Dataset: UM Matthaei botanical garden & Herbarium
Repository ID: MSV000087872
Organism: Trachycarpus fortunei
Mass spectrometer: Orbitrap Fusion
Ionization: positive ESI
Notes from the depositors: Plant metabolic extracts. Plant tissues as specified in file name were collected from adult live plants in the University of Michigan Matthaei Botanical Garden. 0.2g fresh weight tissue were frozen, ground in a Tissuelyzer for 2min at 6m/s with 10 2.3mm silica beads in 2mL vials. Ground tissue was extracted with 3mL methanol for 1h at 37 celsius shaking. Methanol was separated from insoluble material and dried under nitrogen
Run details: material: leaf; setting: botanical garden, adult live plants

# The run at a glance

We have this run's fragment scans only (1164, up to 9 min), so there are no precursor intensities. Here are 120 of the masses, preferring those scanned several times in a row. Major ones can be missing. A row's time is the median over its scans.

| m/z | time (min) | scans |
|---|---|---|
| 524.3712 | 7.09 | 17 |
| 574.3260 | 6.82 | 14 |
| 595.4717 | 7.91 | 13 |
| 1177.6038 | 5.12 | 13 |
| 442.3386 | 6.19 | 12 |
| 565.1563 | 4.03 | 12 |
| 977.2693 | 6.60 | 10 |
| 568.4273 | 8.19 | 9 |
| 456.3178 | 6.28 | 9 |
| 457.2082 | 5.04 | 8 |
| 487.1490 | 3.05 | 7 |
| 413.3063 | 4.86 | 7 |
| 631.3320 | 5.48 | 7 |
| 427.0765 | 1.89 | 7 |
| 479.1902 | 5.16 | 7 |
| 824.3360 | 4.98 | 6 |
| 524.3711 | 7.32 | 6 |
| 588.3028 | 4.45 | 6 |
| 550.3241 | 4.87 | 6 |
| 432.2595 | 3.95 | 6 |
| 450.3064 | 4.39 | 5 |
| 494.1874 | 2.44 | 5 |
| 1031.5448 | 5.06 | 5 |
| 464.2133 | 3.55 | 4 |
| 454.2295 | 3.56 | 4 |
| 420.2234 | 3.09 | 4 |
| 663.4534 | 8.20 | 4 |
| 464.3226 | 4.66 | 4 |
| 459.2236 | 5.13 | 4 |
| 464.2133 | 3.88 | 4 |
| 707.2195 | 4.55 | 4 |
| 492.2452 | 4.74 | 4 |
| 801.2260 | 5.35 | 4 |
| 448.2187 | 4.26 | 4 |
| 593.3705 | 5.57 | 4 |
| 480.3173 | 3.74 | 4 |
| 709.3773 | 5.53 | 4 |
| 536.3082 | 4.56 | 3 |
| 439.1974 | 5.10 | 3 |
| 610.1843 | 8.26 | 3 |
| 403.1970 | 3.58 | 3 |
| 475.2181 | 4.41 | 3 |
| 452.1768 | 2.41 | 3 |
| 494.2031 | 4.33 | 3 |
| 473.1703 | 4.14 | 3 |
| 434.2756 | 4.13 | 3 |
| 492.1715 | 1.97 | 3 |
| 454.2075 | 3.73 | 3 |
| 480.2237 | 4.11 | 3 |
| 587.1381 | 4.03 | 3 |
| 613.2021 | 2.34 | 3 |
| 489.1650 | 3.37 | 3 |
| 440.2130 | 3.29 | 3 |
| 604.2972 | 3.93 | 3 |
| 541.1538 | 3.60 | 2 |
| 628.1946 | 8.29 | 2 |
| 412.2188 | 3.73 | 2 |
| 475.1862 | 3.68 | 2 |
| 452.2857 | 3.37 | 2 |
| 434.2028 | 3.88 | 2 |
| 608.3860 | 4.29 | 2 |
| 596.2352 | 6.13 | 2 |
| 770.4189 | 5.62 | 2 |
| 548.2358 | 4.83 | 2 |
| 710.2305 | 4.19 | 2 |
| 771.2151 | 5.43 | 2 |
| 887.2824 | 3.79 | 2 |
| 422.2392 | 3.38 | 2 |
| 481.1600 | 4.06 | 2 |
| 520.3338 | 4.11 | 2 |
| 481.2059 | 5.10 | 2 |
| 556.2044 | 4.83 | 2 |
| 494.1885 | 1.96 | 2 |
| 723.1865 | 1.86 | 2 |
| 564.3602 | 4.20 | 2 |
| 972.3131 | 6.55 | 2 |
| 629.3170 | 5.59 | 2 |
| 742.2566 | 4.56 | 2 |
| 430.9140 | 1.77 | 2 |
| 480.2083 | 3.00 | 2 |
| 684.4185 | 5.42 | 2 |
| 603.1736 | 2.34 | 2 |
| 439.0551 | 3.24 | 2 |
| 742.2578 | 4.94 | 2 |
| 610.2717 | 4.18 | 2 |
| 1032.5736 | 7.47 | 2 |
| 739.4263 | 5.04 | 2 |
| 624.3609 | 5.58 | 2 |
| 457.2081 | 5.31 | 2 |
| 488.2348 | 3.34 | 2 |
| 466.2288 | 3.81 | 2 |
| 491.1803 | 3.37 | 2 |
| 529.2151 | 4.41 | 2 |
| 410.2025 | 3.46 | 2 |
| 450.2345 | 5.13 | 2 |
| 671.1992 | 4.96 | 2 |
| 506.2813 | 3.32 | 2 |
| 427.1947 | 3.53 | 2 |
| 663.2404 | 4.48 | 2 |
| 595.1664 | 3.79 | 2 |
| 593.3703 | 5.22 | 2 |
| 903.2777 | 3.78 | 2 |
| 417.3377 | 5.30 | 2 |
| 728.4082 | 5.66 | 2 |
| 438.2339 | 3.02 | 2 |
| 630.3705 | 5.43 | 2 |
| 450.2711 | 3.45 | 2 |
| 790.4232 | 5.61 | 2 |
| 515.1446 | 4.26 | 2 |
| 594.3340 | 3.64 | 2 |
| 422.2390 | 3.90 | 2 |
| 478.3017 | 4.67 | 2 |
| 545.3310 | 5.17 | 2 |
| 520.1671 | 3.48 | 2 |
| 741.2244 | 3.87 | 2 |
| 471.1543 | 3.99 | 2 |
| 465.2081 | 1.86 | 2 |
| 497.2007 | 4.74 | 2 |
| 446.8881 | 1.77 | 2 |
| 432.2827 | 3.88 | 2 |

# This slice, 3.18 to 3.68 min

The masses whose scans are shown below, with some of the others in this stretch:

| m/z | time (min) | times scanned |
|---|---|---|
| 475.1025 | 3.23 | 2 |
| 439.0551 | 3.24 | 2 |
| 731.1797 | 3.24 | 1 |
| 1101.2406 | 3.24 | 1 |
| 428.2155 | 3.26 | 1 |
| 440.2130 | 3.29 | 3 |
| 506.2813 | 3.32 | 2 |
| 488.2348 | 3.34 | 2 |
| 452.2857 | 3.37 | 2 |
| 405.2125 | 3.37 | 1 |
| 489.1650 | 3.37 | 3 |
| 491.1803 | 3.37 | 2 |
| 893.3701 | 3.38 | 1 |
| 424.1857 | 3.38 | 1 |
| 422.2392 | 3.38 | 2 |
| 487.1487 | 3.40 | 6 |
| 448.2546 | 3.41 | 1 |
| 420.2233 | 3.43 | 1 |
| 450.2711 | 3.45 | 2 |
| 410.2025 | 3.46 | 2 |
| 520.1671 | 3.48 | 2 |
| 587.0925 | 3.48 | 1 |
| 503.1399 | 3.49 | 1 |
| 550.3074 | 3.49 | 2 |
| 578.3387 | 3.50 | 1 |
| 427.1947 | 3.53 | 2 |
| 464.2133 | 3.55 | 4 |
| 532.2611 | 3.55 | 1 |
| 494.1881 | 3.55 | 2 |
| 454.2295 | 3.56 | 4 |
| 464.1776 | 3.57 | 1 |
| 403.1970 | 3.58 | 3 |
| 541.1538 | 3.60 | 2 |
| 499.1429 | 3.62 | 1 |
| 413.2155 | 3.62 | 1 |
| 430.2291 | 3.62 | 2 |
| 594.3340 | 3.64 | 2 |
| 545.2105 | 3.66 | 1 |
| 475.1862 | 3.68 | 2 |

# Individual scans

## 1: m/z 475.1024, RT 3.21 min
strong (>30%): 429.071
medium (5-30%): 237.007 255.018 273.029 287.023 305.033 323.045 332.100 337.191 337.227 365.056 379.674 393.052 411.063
Ranked ion formulas (unconfirmed): C18H23N2O11S+ 0.33.

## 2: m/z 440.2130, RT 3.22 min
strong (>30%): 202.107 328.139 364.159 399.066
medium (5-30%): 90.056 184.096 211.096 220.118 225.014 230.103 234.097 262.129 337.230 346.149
Likely formula C18H33NO11 ([M+H]+, ion C18H34NO11+). (p = 0.80).
Annotated peaks: 90.056 C3H8NO2+; 184.096 C9H14NO3+; 202.107 C9H16NO4+; 211.096 C11H15O4+; 220.118 C9H18NO5+; 230.103 C10H16NO5+; 234.097 C9H16NO6+; 262.129 C11H20NO6+ (loss of C7H14O5); 328.139 C15H22NO7+; 346.149 C15H24NO8+; 364.159 C15H26NO9+ (loss of C3H8O2)

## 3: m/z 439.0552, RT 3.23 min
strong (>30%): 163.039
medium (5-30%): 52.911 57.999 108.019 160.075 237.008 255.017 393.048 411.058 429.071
Likely calcium adduct ion: CaC17H19O11+. (p = 0.54)

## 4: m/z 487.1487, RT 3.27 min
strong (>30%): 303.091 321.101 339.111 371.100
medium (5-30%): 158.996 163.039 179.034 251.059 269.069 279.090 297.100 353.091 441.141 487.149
Ion formula probably C25H24N2NaO7+. Another ion of the same compound would help confirm this. (p = 0.73).
Annotated peaks: 163.039 C9H7O3+; 179.034 C9H7O4+; 269.069 C16H10N2NaO+; 279.090 C18H12N2Na+; 297.100 C18H14N2NaO+ (loss of C7H10O6); 339.111 C20H16N2NaO2+ (loss of C5H8O5); 371.100 C20H16N2NaO4+ (loss of C5H8O3); 441.141 C24H22N2NaO5+ (loss of CH2O2); 487.149 precursor

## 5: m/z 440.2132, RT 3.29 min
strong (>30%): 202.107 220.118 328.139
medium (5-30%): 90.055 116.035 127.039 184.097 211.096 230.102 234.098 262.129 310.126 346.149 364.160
Likely formula C18H33NO11 ([M+H]+, ion C18H34NO11+). (p = 0.83).
Annotated peaks: 90.055 C3H8NO2+; 116.035 C4H6NO3+; 127.039 C6H7O3+; 184.097 C9H14NO3+; 202.107 C9H16NO4+; 220.118 C9H18NO5+; 230.102 C10H16NO5+; 234.098 C9H16NO6+; 262.129 C11H20NO6+ (loss of C7H14O5); 328.139 C15H22NO7+; 346.149 C15H24NO8+; 364.160 C15H26NO9+ (loss of C3H8O2)

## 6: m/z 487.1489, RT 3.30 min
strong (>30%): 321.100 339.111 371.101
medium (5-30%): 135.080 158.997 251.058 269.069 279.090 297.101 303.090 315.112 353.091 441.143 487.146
Ion formula probably C25H24N2NaO7+. Another ion of the same compound would help confirm this. (p = 0.77).
Annotated peaks: 135.080 C9H11O+; 269.069 C16H10N2NaO+; 279.090 C18H12N2Na+; 303.090 C20H12N2Na+ (loss of C5H12O7); 321.100 C20H14N2NaO+ (loss of C5H10O6); 339.111 C20H16N2NaO2+ (loss of C5H8O5); 353.091 C20H14N2NaO3+ (loss of C5H10O4); 371.101 C20H16N2NaO4+ (loss of C5H8O3); 441.143 C24H22N2NaO5+ (loss of CH2O2); 487.146 precursor

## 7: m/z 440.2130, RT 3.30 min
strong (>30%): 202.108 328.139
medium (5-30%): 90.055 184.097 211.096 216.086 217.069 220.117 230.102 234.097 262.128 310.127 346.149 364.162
Likely formula C18H33NO11 ([M+H]+, ion C18H34NO11+). (p = 0.83).
Annotated peaks: 90.055 C3H8NO2+; 184.097 C9H14NO3+; 202.108 C9H16NO4+; 211.096 C11H15O4+; 216.086 C9H14NO5+; 220.117 C9H18NO5+; 230.102 C10H16NO5+; 234.097 C9H16NO6+; 262.128 C11H20NO6+ (loss of C7H14O5); 328.139 C15H22NO7+; 346.149 C15H24NO8+; 364.162 C15H26NO9+ (loss of C3H8O2)

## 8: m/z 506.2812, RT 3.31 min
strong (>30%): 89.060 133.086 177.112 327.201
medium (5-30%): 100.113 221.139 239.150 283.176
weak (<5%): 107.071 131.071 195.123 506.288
Likely formula C20H40O13 ([M+NH4]+, ion C20H44NO13+). (p = 0.96). Likely class: Organooxygen compounds.
Annotated peaks: 89.060 C4H9O2+; 133.086 C6H13O3+; 177.112 C8H17O4+; 221.139 C10H21O5+; 239.150 C10H23O6+; 283.176 C12H27O7+; 327.201 C14H31O8+ (loss of C6H13NO5)
Structure candidates for C20H40O13 [M+NH4]+, most likely first: OCCOCCOCCOCCOCCOCCOCCOC1OC(CO)C(O)C(O)C1O (in silico): 20%; none of these: 80%

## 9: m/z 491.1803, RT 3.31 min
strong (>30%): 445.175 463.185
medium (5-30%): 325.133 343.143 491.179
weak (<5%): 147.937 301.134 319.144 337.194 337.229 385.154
Mass differences fit CO to 463.185, CH2O2 to 445.175. Ranked ion formulas (unconfirmed): C25H28N2NaO7+ 0.30; C27H27N2O7+ 0.09.

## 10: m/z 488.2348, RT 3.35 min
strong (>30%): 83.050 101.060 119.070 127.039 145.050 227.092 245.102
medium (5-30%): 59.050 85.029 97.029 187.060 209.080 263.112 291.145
Likely formula C19H34O13 ([M+NH4]+, ion C19H38NO13+). (p = 0.99).
Annotated peaks: 59.050 C3H7O+; 83.050 C5H7O+; 85.029 C4H5O2+; 97.029 C5H5O2+; 101.060 C5H9O2+; 119.070 C5H11O3+; 127.039 C6H7O3+; 145.050 C6H9O4+; 187.060 C8H11O5+; 209.080 C11H13O4+; 227.092 C11H15O5+; 245.102 C11H17O6+; 263.112 C11H19O7+; 291.145 C13H23O7+ (loss of C6H15NO6)

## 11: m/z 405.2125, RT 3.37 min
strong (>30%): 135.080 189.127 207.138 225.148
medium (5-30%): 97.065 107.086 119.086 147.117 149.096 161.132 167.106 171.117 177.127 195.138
Likely formula C19H32O9 ([M+H]+, ion C19H33O9+). (p = 0.94).
Annotated peaks: 97.065 C6H9O+; 107.086 C8H11+; 119.086 C9H11+; 135.080 C9H11O+; 147.117 C11H15+; 149.096 C10H13O+; 161.132 C12H17+; 167.106 C10H15O2+; 171.117 C13H15+; 177.127 C12H17O+; 189.127 C13H17O+; 195.138 C12H19O2+; 207.138 C13H19O2+ (loss of C6H14O7); 225.148 C13H21O3+ (loss of C6H12O6)

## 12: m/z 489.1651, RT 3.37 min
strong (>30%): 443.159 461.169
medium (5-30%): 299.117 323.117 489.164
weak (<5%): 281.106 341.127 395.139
Mass differences fit CO to 461.169, CH2O2 to 443.159. Ranked ion formulas (unconfirmed): C18H33O13S+ 0.79; C27H25N2O7+ 0.12. Top candidate: [M+H]+ of C18H32O13S. Under C18H33O13S+: fragments: 461.169 C17H33O12S+, 443.159 C17H31O11S+, 341.127 C13H25O8S+, 323.117 C13H23O7S+, 299.117 C11H23O7S+.

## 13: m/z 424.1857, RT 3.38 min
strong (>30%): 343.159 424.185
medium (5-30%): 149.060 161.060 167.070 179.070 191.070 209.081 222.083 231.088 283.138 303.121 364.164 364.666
Mass differences fit C2H4O2 to 364.164.

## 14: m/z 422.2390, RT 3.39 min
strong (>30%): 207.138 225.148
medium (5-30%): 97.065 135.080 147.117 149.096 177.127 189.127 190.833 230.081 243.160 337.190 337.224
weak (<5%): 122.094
Appears at about the same time as scan 11, and together they fit one molecule, C19H32O9, as [M+H]+ there and [M+NH4]+ here. So this ion is probably C19H36NO9+.
Annotated peaks: 97.065 C6H9O+; 135.080 C9H11O+; 147.117 C11H15+; 149.096 C10H13O+; 177.127 C12H17O+; 189.127 C13H17O+; 207.138 C13H19O2+; 225.148 C13H21O3+ (loss of C6H15NO6); 230.081 C13H12NO3+; 243.160 C13H23O4+ (loss of C6H13NO5)

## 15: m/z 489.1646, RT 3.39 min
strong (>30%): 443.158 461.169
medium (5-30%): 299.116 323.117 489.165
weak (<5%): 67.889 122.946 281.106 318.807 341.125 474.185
Mass differences fit CO to 461.169, CH2O2 to 443.158. Ranked ion formulas (unconfirmed): C18H33O13S+ 0.89. Top candidate: [M+H]+ of C18H32O13S. Under C18H33O13S+: fragment formulas: 461.169 C17H33O12S+, 443.158 C17H31O11S+, 341.125 C13H25O8S+, 323.117 C13H23O7S+, 299.116 C11H23O7S+.

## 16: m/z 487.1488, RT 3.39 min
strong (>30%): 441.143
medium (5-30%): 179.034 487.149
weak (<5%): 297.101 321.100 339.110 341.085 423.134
Ion formula probably C25H24N2NaO7+. Another ion of the same compound would help confirm this. (p = 0.73).
Annotated peaks: 179.034 C9H7O4+; 321.100 C20H14N2NaO+ (loss of C5H10O6); 441.143 C24H22N2NaO5+ (loss of CH2O2); 487.149 precursor

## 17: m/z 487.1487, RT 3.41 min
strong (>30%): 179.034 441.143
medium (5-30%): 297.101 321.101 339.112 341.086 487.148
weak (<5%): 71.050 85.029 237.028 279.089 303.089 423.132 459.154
Ion formula probably C25H24N2NaO7+. Another ion of the same compound would help confirm this. (p = 0.76).
Annotated peaks: 85.029 C4H5O2+; 179.034 C9H7O4+; 297.101 C18H14N2NaO+ (loss of C7H10O6); 321.101 C20H14N2NaO+ (loss of C5H10O6); 423.132 C24H20N2NaO4+ (loss of CH2O2 + H2O); 441.143 C24H22N2NaO5+ (loss of CH2O2); 487.148 precursor

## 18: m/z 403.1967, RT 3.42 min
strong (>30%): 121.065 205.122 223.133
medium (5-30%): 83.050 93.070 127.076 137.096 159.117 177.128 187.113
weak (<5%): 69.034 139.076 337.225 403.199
Likely formula C19H30O9 ([M+H]+, ion C19H31O9+). (p = 0.82).
Annotated peaks: 69.034 C4H5O+; 83.050 C5H7O+; 93.070 C7H9+; 121.065 C8H9O+; 127.076 C7H11O2+; 137.096 C9H13O+; 139.076 C8H11O2+; 159.117 C12H15+; 177.128 C12H17O+; 187.113 C13H15O+; 205.122 C13H17O2+ (loss of C6H14O7); 223.133 C13H19O3+ (loss of C6H12O6); 403.199 precursor

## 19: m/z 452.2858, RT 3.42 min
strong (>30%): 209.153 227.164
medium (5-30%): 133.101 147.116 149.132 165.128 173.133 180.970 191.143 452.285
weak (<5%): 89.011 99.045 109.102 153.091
Likely formula C21H38O9 ([M+NH4]+, ion C21H42NO9+). (p = 0.88).
Annotated peaks: 99.045 C5H7O2+; 109.102 C8H13+; 133.101 C10H13+; 147.116 C11H15+; 149.132 C11H17+; 153.091 C9H13O2+; 165.128 C11H17O+; 173.133 C13H17+; 191.143 C13H19O+; 209.153 C13H21O2+; 227.164 C13H23O3+; 452.285 precursor

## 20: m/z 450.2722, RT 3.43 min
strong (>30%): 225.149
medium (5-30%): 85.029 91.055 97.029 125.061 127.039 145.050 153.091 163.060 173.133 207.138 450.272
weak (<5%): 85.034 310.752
Likely formula C21H36O9 ([M+NH4]+, ion C21H40NO9+). This scan alone may not settle the call. (p = 0.77).
Annotated peaks: 85.029 C4H5O2+; 91.055 C7H7+; 97.029 C5H5O2+; 125.061 C7H9O2+; 127.039 C6H7O3+; 145.050 C6H9O4+; 153.091 C9H13O2+; 163.060 C6H11O5+; 173.133 C13H17+; 207.138 C13H19O2+; 225.149 C13H21O3+; 450.272 precursor

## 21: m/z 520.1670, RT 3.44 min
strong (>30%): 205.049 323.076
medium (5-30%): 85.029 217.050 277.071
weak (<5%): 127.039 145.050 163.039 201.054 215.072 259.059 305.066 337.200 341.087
Likely formula C21H26O14 ([M+NH4]+, ion C21H30NO14+). (p = 0.99).
Annotated peaks: 85.029 C4H5O2+; 145.050 C6H9O4+; 205.049 C11H9O4+; 217.050 C12H9O4+; 259.059 C14H11O5+; 277.071 C14H13O6+; 323.076 C15H15O8+ (loss of C6H15NO6); 341.087 C15H17O9+ (loss of C6H13NO5)

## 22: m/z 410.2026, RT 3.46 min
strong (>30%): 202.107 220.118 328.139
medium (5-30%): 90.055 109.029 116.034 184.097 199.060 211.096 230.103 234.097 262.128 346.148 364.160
Composition C17H32NO10+; not identified further. (p = 0.99).
Annotated peaks: 90.055 C3H8NO2+; 109.029 C6H5O2+; 116.034 C4H6NO3+; 184.097 C9H14NO3+; 199.060 C9H11O5+; 202.107 C9H16NO4+; 211.096 C11H15O4+; 220.118 C9H18NO5+ (loss of C8H14O5); 230.103 C10H16NO5+ (loss of C7H16O5); 234.097 C9H16NO6+ (loss of C8H16O4); 262.128 C11H20NO6+ (loss of C6H12O4); 328.139 C15H22NO7+; 364.160 C15H26NO9+ (loss of C2H6O)

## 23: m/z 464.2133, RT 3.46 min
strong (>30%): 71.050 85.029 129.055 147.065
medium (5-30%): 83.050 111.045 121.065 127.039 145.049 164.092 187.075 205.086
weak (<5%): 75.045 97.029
Likely formula C20H30O11 ([M+NH4]+, ion C20H34NO11+). (p = 1.00). Likely class: Organooxygen compounds.
Annotated peaks: 71.050 C4H7O+; 75.045 C3H7O2+; 83.050 C5H7O+; 85.029 C4H5O2+; 111.045 C6H7O2+; 121.065 C8H9O+; 127.039 C6H7O3+; 129.055 C6H9O3+; 145.049 C6H9O4+; 147.065 C6H11O4+; 164.092 C6H14NO4+; 187.075 C12H11O2+; 205.086 C12H13O3+
Structure candidates for C20H30O11 [M+NH4]+, most likely first: crosatoside B, CC1OC(OC2C(OCCc3ccc(O)cc3)OC(CO)C(O)C2O)C(O)C(O)C1O: 8%; CC1OC(OCC2OC(Oc3ccc(CCO)cc3)C(O)C(O)C2O)C(O)C(O)C1O: 7%; CC1OC(OCC2OC(OCCc3ccc(O)cc3)C(O)C(O)C2O)C(O)C(O)C1O: 5%; none of these: 80%

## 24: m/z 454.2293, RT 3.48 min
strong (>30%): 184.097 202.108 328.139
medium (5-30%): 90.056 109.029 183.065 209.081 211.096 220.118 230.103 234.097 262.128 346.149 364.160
Ion formula probably C19H36NO11+. This scan alone may not settle the call. (p = 0.61).
Annotated peaks: 109.029 C6H5O2+; 183.065 C9H11O4+; 184.097 C9H14NO3+; 202.108 C9H16NO4+; 209.081 C11H13O4+; 211.096 C11H15O4+; 220.118 C9H18NO5+; 230.103 C10H16NO5+; 234.097 C9H16NO6+; 262.128 C11H20NO6+ (loss of C8H16O5); 364.160 C15H26NO9+ (loss of C4H10O2)

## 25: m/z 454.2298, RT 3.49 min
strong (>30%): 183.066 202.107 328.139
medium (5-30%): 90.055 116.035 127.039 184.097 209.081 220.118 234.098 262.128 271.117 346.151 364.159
Ion formula probably C19H36NO11+. This scan alone may not settle the call. (p = 0.76).
Annotated peaks: 127.039 C6H7O3+; 183.066 C9H11O4+; 184.097 C9H14NO3+; 202.107 C9H16NO4+; 209.081 C11H13O4+; 220.118 C9H18NO5+; 234.098 C9H16NO6+; 262.128 C11H20NO6+ (loss of C8H16O5); 364.159 C15H26NO9+ (loss of C4H10O2)

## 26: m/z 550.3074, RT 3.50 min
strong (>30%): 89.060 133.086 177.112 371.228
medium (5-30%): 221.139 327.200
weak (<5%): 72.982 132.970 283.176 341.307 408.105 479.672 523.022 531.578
Likely formula C22H44O14 ([M+NH4]+, ion C22H48NO14+). (p = 0.98). Likely class: Organooxygen compounds.
Annotated peaks: 89.060 C4H9O2+; 133.086 C6H13O3+; 177.112 C8H17O4+; 221.139 C10H21O5+; 327.200 C14H31O8+; 371.228 C16H35O9+ (loss of C6H13NO5)
Structure candidates for C22H44O14 [M+NH4]+, most likely first: OCCOCCOCCOCCOCCOCCOCCOCCOC1OC(CO)C(O)C(O)C1O (in silico): 20%; none of these: 80%

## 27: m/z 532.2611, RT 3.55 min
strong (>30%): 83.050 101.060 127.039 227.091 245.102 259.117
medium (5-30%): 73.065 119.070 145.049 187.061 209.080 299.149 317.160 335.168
Ion formula probably C21H42NO14+. (p = 0.79).
Annotated peaks: 73.065 C4H9O+; 83.050 C5H7O+; 101.060 C5H9O2+; 119.070 C5H11O3+; 127.039 C6H7O3+; 145.049 C6H9O4+; 227.091 C11H15O5+; 245.102 C11H17O6+; 259.117 C12H19O6+
Structure candidates for C21H38O14 [M+NH4]+, most likely first: CCCOC1OC(C)C(O)C(O)C1OC1OC(C)C(O)C(OC2OC(CO)C(O)C(O)C2O)C1O: 14%; CCC1OC(OCC2OC(OCC3OC(C)C(O)C(O)C3O)C(O)C(OC)C2O)C(O)C(O)C1O: 6%; CC(C)C1OC(C)C(OC2OC(COC3OC(CO)C(O)C(O)C3O)C(O)C(O)C2O)C(O)C1O: 4%; CCC1OC(C)C(OC2OC(COC3OC(CO)C(O)C(O)C3O)C(O)C(O)C2O)C(OC)C1O: 4%; none of these: 72%

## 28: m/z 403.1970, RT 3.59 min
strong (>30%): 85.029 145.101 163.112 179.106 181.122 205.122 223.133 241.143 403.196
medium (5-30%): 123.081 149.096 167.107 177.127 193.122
Likely formula C19H30O9 ([M+H]+, ion C19H31O9+). (p = 0.72).
Annotated peaks: 85.029 C4H5O2+; 123.081 C8H11O+; 145.101 C11H13+; 149.096 C10H13O+; 163.112 C11H15O+; 167.107 C10H15O2+; 177.127 C12H17O+; 179.106 C11H15O2+; 181.122 C11H17O2+; 193.122 C12H17O2+; 205.122 C13H17O2+ (loss of C6H14O7); 223.133 C13H19O3+ (loss of C6H12O6); 241.143 C13H21O4+ (loss of C6H10O5); 403.196 precursor

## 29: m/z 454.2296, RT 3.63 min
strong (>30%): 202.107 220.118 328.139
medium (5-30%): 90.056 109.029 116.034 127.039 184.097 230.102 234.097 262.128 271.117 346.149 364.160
Composition C19H36NO11+; not identified further. This scan alone may not settle the call. (p = 0.91).
Annotated peaks: 109.029 C6H5O2+; 127.039 C6H7O3+; 184.097 C9H14NO3+; 202.107 C9H16NO4+; 220.118 C9H18NO5+; 230.102 C10H16NO5+; 234.097 C9H16NO6+; 262.128 C11H20NO6+ (loss of C8H16O5); 364.160 C15H26NO9+ (loss of C4H10O2)

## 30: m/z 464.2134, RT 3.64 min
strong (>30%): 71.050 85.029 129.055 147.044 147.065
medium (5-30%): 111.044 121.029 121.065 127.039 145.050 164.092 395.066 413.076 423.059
Likely formula C20H30O11 ([M+NH4]+, ion C20H34NO11+). (p = 0.96). Likely class: Organooxygen compounds.
Annotated peaks: 71.050 C4H7O+; 85.029 C4H5O2+; 111.044 C6H7O2+; 121.029 C7H5O2+; 121.065 C8H9O+; 127.039 C6H7O3+; 129.055 C6H9O3+; 145.050 C6H9O4+; 147.044 C9H7O2+; 147.065 C6H11O4+; 164.092 C6H14NO4+
Structure candidates for C20H30O11 [M+NH4]+, most likely first: crosatoside B, CC1OC(OC2C(OCCc3ccc(O)cc3)OC(CO)C(O)C2O)C(O)C(O)C1O: 8%; CC1OC(OCC2OC(Oc3ccc(CCO)cc3)C(O)C(O)C2O)C(O)C(O)C1O: 7%; CC1OC(OCC2OC(OCCc3ccc(O)cc3)C(O)C(O)C2O)C(O)C(O)C1O: 5%; none of these: 80%

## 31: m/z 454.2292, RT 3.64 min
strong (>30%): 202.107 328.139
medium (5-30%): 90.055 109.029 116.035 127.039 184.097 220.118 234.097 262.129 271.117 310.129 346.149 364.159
Composition C19H36NO11+; not identified further. (p = 0.94). Likely class: Fatty Acyls. This scan alone may not settle the call.
Annotated peaks: 109.029 C6H5O2+; 127.039 C6H7O3+; 184.097 C9H14NO3+; 202.107 C9H16NO4+; 220.118 C9H18NO5+; 234.097 C9H16NO6+; 262.129 C11H20NO6+ (loss of C8H16O5)

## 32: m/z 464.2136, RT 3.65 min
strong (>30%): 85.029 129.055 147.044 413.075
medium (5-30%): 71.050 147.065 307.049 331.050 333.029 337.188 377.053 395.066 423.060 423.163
Ion formula probably C20H34NO11+. (p = 0.50).
Annotated peaks: 71.050 C4H7O+; 85.029 C4H5O2+; 129.055 C6H9O3+; 147.044 C9H7O2+; 147.065 C6H11O4+
Structure candidates for C20H30O11 [M+NH4]+, most likely first: CC1OC(OCC2OC(Oc3ccc(CCO)cc3)C(O)C(O)C2O)C(O)C(O)C1O: 21%; COc1cc(C)ccc1OC1OC(COC2OC(C)C(O)C(O)C2O)C(O)C(O)C1O: 5%; none of these: 74%

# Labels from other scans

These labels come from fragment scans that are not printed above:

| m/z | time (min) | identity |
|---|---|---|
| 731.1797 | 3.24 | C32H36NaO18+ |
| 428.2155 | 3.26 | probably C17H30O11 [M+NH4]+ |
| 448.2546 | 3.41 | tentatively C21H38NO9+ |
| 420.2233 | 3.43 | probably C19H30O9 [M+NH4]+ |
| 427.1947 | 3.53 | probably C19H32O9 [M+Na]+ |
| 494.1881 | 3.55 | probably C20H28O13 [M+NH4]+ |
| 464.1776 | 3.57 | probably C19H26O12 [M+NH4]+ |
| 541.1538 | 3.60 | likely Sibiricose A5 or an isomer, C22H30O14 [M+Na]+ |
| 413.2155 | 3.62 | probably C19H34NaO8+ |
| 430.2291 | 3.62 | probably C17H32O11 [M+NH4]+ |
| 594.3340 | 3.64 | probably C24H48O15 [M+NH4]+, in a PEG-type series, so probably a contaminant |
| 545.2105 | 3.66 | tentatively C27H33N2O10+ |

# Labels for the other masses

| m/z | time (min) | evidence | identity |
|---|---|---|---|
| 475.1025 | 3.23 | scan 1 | unassigned |
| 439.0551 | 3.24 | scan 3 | probably a calcium adduct ion |
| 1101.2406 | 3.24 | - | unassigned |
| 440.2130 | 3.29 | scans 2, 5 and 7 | probably C18H33NO11 [M+H]+ |
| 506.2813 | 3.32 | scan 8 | probably C20H40O13 [M+NH4]+, in a PEG-type series, so probably a contaminant |
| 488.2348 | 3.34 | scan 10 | probably C19H34O13 [M+NH4]+ |
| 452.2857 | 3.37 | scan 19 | probably C21H38O9 [M+NH4]+ |
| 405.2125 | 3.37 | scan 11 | probably C19H32O9 [M+H]+ |
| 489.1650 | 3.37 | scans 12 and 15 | unassigned |
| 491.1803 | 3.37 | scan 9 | unassigned |
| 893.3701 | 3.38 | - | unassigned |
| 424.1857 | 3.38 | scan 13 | unassigned |
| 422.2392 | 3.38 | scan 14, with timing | probably [M+NH4]+ of the molecule that gives 405.2125 (C19H32O9) |
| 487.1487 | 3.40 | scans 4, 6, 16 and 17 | tentatively C25H24N2NaO7+ |
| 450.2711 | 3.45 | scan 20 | probably C21H36O9 [M+NH4]+ |
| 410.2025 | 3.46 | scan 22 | C17H32NO10+ |
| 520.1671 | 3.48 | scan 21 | probably C21H26O14 [M+NH4]+ |
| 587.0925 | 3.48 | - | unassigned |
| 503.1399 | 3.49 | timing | probably [M+H]+ of the molecule that gives 520.1671 (C21H26O14) |
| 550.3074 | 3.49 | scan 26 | probably C22H44O14 [M+NH4]+, in a PEG-type series, so probably a contaminant |
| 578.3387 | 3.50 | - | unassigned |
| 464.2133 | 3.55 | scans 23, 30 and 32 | probably C20H30O11 [M+NH4]+ |
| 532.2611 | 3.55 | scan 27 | tentatively C21H42NO14+ |
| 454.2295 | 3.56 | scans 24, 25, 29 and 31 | tentatively C19H36NO11+ |
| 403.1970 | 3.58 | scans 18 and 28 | probably C19H30O9 [M+H]+ |
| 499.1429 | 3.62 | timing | probably [M+Na]+ of the molecule that gives 494.1881 (C20H28O13) |
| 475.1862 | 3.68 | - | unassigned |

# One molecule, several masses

- At 3.37 min, 2 masses probably come from one molecule, C19H32O9: 405.2125 [M+H]+ and 422.2392 [M+NH4]+.
- At 3.48 min, 2 masses probably come from one molecule, C21H26O14: 520.1671 [M+NH4]+ and 503.1399 [M+H]+.
- At 3.55 min, 2 masses probably come from one molecule, C20H28O13: 494.1881 [M+NH4]+ and 499.1429 [M+Na]+.